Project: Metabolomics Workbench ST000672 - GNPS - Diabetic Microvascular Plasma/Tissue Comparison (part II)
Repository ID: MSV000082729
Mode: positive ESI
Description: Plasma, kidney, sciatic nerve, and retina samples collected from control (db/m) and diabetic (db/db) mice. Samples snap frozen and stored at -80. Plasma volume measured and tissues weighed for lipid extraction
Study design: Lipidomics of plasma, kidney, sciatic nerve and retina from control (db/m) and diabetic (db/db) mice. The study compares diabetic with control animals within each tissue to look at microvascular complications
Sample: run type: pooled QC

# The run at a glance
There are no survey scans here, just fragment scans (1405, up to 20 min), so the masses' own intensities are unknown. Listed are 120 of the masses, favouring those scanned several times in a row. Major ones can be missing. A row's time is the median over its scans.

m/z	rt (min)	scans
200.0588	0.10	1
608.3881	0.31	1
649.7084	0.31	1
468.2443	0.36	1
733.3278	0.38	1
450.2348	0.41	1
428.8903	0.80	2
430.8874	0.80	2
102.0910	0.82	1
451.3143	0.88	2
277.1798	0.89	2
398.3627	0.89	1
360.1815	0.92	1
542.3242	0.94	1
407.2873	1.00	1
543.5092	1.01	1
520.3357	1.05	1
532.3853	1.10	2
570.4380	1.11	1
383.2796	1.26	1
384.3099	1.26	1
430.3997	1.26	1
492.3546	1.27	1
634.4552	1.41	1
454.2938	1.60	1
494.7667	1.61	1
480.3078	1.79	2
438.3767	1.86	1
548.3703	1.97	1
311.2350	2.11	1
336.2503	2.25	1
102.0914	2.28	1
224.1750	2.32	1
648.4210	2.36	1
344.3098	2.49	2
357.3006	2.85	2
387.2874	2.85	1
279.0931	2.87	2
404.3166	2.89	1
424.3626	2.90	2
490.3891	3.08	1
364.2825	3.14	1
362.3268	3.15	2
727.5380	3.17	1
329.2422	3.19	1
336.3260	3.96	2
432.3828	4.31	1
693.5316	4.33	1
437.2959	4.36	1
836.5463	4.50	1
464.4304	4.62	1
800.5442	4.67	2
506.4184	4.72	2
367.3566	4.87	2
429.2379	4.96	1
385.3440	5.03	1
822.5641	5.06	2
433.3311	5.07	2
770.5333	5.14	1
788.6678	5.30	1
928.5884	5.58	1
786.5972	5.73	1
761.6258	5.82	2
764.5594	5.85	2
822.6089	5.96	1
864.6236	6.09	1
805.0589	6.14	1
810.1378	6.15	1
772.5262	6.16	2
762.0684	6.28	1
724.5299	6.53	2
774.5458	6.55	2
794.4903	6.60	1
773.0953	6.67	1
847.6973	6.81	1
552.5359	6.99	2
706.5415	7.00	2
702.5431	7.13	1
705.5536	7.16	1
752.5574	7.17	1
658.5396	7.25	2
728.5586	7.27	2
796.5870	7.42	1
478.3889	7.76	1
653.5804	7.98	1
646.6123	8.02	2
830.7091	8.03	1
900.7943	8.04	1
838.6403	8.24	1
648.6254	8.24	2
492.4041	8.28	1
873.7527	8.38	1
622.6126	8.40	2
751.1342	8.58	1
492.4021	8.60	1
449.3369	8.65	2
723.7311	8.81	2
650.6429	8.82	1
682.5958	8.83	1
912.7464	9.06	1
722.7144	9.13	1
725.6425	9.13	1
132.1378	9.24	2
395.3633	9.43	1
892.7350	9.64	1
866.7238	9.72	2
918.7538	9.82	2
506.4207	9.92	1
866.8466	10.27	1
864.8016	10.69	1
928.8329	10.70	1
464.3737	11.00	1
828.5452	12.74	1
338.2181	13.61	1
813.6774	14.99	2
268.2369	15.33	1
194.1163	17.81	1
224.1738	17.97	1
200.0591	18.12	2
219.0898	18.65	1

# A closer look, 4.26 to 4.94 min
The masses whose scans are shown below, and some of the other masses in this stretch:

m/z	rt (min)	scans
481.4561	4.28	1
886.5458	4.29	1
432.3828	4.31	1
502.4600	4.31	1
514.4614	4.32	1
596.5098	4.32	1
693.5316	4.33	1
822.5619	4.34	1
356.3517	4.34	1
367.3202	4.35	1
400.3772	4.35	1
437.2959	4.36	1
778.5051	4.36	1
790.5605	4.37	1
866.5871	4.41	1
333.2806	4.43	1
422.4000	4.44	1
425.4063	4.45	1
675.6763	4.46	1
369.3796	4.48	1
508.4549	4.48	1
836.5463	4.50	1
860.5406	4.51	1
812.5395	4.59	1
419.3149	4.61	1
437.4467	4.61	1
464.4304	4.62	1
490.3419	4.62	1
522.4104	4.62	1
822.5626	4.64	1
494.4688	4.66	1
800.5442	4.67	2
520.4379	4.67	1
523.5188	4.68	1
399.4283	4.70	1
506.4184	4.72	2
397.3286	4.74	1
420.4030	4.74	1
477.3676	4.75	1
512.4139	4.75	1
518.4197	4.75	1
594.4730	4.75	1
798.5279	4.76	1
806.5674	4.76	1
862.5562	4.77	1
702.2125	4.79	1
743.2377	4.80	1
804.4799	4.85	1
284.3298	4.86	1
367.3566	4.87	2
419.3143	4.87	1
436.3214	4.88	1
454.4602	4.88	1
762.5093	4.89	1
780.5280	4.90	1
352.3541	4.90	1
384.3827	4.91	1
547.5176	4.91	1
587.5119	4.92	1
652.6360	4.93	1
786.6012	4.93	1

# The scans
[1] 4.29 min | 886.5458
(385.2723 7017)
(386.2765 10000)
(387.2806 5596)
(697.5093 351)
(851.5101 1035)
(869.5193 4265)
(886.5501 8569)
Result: Mass differences fit NH3 to 869.5193, H2O + NH3 to 851.5101.

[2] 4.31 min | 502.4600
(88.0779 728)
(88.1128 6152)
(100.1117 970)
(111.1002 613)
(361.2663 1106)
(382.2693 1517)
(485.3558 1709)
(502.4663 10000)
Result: Small ions: 100.1117 C6H14N+, 88.1128 C5H14N+. Candidate ion formulas, none certain: C33H60NO2+ 0.25.

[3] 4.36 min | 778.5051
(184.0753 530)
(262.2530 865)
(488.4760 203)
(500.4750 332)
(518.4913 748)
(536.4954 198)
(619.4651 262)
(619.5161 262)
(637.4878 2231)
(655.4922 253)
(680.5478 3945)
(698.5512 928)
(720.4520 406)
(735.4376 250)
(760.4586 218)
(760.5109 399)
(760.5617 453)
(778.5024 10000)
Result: Mass differences fit SO3 to 698.5512, C2H8NO4P to 637.4878.

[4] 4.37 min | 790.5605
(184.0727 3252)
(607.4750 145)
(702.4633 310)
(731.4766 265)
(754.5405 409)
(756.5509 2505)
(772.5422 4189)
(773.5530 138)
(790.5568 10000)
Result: Ion formula probably C42H81NO10P+.

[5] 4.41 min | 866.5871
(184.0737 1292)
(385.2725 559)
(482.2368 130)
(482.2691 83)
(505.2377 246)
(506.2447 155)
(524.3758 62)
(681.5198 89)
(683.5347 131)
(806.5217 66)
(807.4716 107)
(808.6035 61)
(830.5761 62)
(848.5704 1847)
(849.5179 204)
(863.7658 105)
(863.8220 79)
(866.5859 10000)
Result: Ion formula probably C48H85NO10P+. A better scan would help confirm this.

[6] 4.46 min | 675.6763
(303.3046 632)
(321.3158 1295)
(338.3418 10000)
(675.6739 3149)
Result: The ion is C44H87N2O2+. Estimated probability 0.98. Likely class: Fatty Acyls.
Peak formulas, by exact mass: 303.3046 C22H39+; 321.3158 C22H41O+; 338.3418 C22H44NO+; 675.6739 C44H87N2O2+ (precursor)

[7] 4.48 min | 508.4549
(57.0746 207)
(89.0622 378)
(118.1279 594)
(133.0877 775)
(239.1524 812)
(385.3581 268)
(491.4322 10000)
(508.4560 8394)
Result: Tentatively 2-[2-[2-[2-(2-octadecoxyethoxy)ethoxy]ethoxy]ethoxy]ethanol, CCCCCCCCCCCCCCCCCCOCCOCCOCCOCCOCCO or a related isomer (C28H58O6, [M+NH4]+). Estimated probability 0.54. Likely class: Organooxygen compounds.
Peak formulas, by exact mass: 491.4322 C28H59O6+ loss of NH3; 508.4560 C28H62NO6+ (precursor)

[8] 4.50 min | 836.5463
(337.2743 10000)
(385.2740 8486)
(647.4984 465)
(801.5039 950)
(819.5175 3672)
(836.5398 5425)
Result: Likely formula C46H75O10P ([M+NH4]+, ion C46H79NO10P+). Estimated probability 0.98. Likely class: Glycerophospholipids.
Peak formulas, by exact mass: 337.2743 C21H37O3+; 385.2740 C25H37O3+; 801.5039 C46H74O9P+ loss of H2O + NH3; 819.5175 C46H76O10P+ loss of NH3; 836.5398 C46H79NO10P+ (precursor)

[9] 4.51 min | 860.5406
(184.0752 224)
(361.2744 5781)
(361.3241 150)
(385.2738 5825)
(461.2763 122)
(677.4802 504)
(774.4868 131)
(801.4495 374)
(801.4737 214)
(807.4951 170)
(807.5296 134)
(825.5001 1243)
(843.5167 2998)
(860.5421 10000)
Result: Ion formula probably C48H79NO10P+.
Peak formulas, by exact mass: 361.2744 C23H37O3+; 677.4802 C43H65O6+ loss of C5H14NO4P; 843.5167 C48H76O10P+ loss of NH3; 860.5421 C48H79NO10P+ (precursor)

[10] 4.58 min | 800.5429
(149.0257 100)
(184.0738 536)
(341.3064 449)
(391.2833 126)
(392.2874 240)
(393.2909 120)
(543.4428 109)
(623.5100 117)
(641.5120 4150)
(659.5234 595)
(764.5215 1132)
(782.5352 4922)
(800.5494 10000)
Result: Ion formula probably C43H79NO10P+. Estimated probability 0.80. Likely class: Glycerophospholipids.
Peak formulas, by exact mass: 184.0738 C5H15NO4P+; 341.3064 C21H41O3+; 659.5234 C41H71O6+ loss of C2H8NO4P; 764.5215 C43H75NO8P+ loss of 2 H2O; 782.5352 C43H77NO9P+ loss of H2O; 800.5494 C43H79NO10P+ (precursor)

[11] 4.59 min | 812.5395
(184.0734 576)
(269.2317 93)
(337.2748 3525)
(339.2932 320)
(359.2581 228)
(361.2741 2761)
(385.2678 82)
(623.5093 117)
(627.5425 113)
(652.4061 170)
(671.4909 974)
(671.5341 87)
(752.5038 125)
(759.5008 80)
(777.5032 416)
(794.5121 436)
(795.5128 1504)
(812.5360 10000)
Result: Mass differences fit NH3 to 795.5128, H2O + NH3 to 777.5032. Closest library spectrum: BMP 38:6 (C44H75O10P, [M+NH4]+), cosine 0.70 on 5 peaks; too weak to name it. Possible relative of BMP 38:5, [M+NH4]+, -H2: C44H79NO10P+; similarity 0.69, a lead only.

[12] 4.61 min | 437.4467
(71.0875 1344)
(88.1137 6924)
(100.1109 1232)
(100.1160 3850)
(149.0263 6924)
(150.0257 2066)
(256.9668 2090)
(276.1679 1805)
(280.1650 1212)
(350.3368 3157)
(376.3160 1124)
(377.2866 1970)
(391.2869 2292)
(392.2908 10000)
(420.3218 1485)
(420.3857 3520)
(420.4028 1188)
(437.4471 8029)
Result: Ion formula probably C28H57N2O+.

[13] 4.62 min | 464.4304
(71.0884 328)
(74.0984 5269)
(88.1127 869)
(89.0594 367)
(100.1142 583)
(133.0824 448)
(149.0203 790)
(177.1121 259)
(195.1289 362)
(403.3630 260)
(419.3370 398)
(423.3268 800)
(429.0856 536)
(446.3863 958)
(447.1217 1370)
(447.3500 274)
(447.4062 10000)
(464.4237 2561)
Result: Tentatively 2-[2-[2-(2-octadecoxyethoxy)ethoxy]ethoxy]ethanol, CCCCCCCCCCCCCCCCCCOCCOCCOCCOCCO or a related isomer (C26H54O5, [M+NH4]+). Estimated probability 0.59.
Peak formulas, by exact mass: 447.4062 C26H55O5+ loss of NH3

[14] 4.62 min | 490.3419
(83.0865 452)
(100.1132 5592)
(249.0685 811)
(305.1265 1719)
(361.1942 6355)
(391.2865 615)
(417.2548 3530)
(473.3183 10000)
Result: Ion formula probably C29H49NO3P+. Estimated probability 0.64.
Peak formulas, by exact mass: 83.0865 C6H11+; 249.0685 C13H14O3P+; 361.1942 C21H30O3P+ loss of C8H19N; 417.2548 C25H38O3P+ loss of C4H11N; 473.3183 C29H46O3P+ loss of NH3

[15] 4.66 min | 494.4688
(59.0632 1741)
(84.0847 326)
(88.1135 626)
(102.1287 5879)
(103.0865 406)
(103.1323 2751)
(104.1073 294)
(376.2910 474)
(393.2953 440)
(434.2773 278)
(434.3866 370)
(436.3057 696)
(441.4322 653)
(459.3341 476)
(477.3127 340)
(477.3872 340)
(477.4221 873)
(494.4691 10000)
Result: Small ions: 104.1073 C5H14NO+, 103.0865 C4H11N2O+, 102.1287 C6H16N+.

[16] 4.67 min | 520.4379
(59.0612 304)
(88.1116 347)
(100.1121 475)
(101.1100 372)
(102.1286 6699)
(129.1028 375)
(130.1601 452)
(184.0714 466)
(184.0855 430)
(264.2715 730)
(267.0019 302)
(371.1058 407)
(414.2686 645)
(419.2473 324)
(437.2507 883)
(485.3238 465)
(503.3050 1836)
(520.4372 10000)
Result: Small ions: 129.1028 C6H13N2O+, 102.1286 C6H16N+, 100.1121 C6H14N+, 88.1116 C5H14N+.

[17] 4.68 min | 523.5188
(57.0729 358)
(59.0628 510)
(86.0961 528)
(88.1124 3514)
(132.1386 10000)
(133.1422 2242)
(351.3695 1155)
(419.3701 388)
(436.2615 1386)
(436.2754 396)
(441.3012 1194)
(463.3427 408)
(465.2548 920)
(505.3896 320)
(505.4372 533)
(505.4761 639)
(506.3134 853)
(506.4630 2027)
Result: Small ions: 132.1386 C7H18NO+, 88.1124 C5H14N+, 86.0961 C5H12N+.

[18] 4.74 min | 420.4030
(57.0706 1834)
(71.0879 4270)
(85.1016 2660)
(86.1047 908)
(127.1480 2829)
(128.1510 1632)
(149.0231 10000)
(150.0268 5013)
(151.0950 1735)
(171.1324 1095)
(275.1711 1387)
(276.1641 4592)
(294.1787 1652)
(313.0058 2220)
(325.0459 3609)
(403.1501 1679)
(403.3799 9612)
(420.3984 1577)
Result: Likely formula C24H50O4 ([M+NH4]+, ion C24H54NO4+).

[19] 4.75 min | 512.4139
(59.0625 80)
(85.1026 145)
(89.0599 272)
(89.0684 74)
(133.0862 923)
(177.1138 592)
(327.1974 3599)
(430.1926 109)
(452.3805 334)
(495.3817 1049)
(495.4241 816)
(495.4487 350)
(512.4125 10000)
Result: Ion formula probably C26H58NO8+. A better scan would help confirm this.

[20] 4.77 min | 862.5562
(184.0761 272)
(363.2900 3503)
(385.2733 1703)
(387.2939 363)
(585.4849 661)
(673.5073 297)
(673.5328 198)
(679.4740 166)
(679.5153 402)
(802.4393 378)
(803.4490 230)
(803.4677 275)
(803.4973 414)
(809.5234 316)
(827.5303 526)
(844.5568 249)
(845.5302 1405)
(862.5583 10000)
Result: Ion formula probably C48H81NO10P+.
Peak formulas, by exact mass: 184.0761 C12H10NO+; 363.2900 C23H39O3+; 387.2939 C28H37N+•; 585.4849 C38H65O4+; 673.5328 C42H74O4P+ loss of C6H7NO6; 845.5302 C48H78O10P+ loss of NH3; 862.5583 C48H81NO10P+ (precursor)

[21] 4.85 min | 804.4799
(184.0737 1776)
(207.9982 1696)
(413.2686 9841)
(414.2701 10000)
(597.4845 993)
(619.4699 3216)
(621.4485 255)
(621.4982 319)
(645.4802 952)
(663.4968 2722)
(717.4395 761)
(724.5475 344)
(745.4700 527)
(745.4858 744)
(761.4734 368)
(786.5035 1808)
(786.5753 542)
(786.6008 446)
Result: Ion formula probably C42H72NNaO10P+. Estimated probability 0.84. Likely class: Glycerophospholipids. This ion alone may not settle the call.
Peak formulas, by exact mass: 207.9982 C3H8NNaO6P+

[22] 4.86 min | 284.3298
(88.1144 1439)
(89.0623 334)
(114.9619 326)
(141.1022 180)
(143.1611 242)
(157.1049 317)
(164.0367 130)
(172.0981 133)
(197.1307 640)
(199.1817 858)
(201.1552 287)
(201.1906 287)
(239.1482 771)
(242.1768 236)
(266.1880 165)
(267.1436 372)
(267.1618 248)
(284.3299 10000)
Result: Ion formula probably C19H42N+. A better scan would help confirm this.

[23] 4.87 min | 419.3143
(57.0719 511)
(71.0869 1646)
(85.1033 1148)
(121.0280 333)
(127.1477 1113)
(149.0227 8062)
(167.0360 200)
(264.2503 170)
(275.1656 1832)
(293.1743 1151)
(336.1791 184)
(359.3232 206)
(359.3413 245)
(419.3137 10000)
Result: [M+H]+ of C26H42O4; probably Diisononyl phthalate, CC(C)CCCCCCOC(=O)c1ccccc1C(=O)OCCCCCCC(C)C or a near isomer. Estimated probability 0.76. Likely class: Benzene and substituted derivatives.
Peak formulas, by exact mass: 121.0280 C7H5O2+; 127.1477 C9H19+; 149.0227 C8H5O3+; 275.1656 C17H23O3+ loss of C9H20O; 293.1743 C17H25O4+ loss of C9H18; 419.3137 C26H43O4+ (precursor)

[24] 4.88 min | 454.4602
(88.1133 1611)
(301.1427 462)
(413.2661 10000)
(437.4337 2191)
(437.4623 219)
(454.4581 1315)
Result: Ion formula probably C29H60NO2+. Much of the strong signal is not assigned to this ion.

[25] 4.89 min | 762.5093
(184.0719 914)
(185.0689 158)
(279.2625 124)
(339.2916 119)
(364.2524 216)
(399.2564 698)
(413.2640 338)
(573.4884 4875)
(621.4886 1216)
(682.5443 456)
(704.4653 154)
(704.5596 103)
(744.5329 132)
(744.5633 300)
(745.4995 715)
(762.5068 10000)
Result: Ion formula probably C43H73NO8P+. A better scan would help confirm this. Estimated probability 0.75.
Peak formulas, by exact mass: 399.2564 C28H33NO+•; 413.2640 C19H42O7P+; 573.4884 C37H65O4+ loss of C6H8NO4P; 621.4886 C41H65O4+ loss of C2H8NO4P; 682.5443 C43H72NO5+ loss of HPO3; 762.5068 C43H73NO8P+ (precursor)

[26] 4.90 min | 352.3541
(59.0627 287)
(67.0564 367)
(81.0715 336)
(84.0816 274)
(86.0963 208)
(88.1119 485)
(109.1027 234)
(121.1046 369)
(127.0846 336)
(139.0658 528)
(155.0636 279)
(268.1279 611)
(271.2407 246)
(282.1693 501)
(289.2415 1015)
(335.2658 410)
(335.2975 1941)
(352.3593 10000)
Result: Small ions: 88.1119 C5H14N+, 86.0963 C5H12N+, 84.0816 C5H10N+.

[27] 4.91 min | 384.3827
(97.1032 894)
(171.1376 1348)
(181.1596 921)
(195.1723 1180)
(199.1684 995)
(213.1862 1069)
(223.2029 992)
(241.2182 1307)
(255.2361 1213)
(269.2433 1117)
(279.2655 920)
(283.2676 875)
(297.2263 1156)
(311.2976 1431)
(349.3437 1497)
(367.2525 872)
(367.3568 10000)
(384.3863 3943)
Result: Ion formula probably C24H50NO2+. A better scan would help confirm this. Estimated probability 0.70.
Peak formulas, by exact mass: 171.1376 C10H19O2+; 181.1596 C12H21O+; 199.1684 C12H23O2+ loss of C12H27N; 213.1862 C13H25O2+ loss of C11H25N; 367.3568 C24H47O2+ loss of NH3; 384.3863 C24H50NO2+ (precursor)

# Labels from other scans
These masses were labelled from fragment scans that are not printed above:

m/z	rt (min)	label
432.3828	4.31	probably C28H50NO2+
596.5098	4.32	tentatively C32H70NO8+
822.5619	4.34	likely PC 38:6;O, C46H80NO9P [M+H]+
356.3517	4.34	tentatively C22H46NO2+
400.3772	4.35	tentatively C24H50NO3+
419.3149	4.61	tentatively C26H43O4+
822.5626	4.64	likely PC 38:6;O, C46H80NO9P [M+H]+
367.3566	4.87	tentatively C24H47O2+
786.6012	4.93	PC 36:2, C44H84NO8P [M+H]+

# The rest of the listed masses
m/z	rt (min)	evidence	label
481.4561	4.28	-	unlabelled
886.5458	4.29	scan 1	unlabelled
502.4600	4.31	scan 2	unlabelled
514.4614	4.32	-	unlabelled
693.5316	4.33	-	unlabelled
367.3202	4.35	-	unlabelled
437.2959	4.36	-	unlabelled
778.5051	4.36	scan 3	unlabelled
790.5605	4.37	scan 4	tentatively C42H81NO10P+
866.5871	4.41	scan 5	tentatively C48H85NO10P+
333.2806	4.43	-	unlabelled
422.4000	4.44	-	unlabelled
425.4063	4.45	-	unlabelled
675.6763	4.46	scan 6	C44H87N2O2+
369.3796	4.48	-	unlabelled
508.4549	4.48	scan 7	tentatively 2-[2-[2-[2-(2-octadecoxyethoxy)ethoxy]ethoxy]ethoxy]ethanol or an isomer, C28H58O6 [M+NH4]+, usually a lab contaminant
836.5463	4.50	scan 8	probably C46H75O10P [M+NH4]+
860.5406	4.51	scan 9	tentatively C48H79NO10P+
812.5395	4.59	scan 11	unlabelled
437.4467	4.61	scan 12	tentatively C28H57N2O+
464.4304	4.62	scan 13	tentatively 2-[2-[2-(2-octadecoxyethoxy)ethoxy]ethoxy]ethanol or an isomer, C26H54O5 [M+NH4]+, usually a lab contaminant
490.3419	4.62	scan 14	tentatively C29H49NO3P+
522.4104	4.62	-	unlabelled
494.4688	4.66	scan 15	unlabelled
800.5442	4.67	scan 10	tentatively C43H79NO10P+
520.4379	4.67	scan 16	unlabelled
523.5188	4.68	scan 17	unlabelled
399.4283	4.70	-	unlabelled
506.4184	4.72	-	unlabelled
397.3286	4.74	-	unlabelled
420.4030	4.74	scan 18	probably C24H50O4 [M+NH4]+
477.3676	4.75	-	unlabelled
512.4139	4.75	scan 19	tentatively C26H58NO8+
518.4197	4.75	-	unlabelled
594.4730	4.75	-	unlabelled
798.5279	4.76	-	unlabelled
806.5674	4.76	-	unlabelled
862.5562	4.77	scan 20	tentatively C48H81NO10P+
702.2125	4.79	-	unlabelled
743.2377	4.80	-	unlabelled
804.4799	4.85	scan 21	tentatively C42H72NNaO10P+
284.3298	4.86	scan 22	tentatively C19H42N+
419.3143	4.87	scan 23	likely Diisononyl phthalate or an isomer, C26H42O4 [M+H]+, usually a lab contaminant
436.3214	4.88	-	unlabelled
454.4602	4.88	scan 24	tentatively C29H60NO2+ (the spectrum may be mixed)
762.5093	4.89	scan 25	tentatively C43H73NO8P+
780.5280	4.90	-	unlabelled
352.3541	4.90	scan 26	unlabelled
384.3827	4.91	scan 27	tentatively C24H50NO2+
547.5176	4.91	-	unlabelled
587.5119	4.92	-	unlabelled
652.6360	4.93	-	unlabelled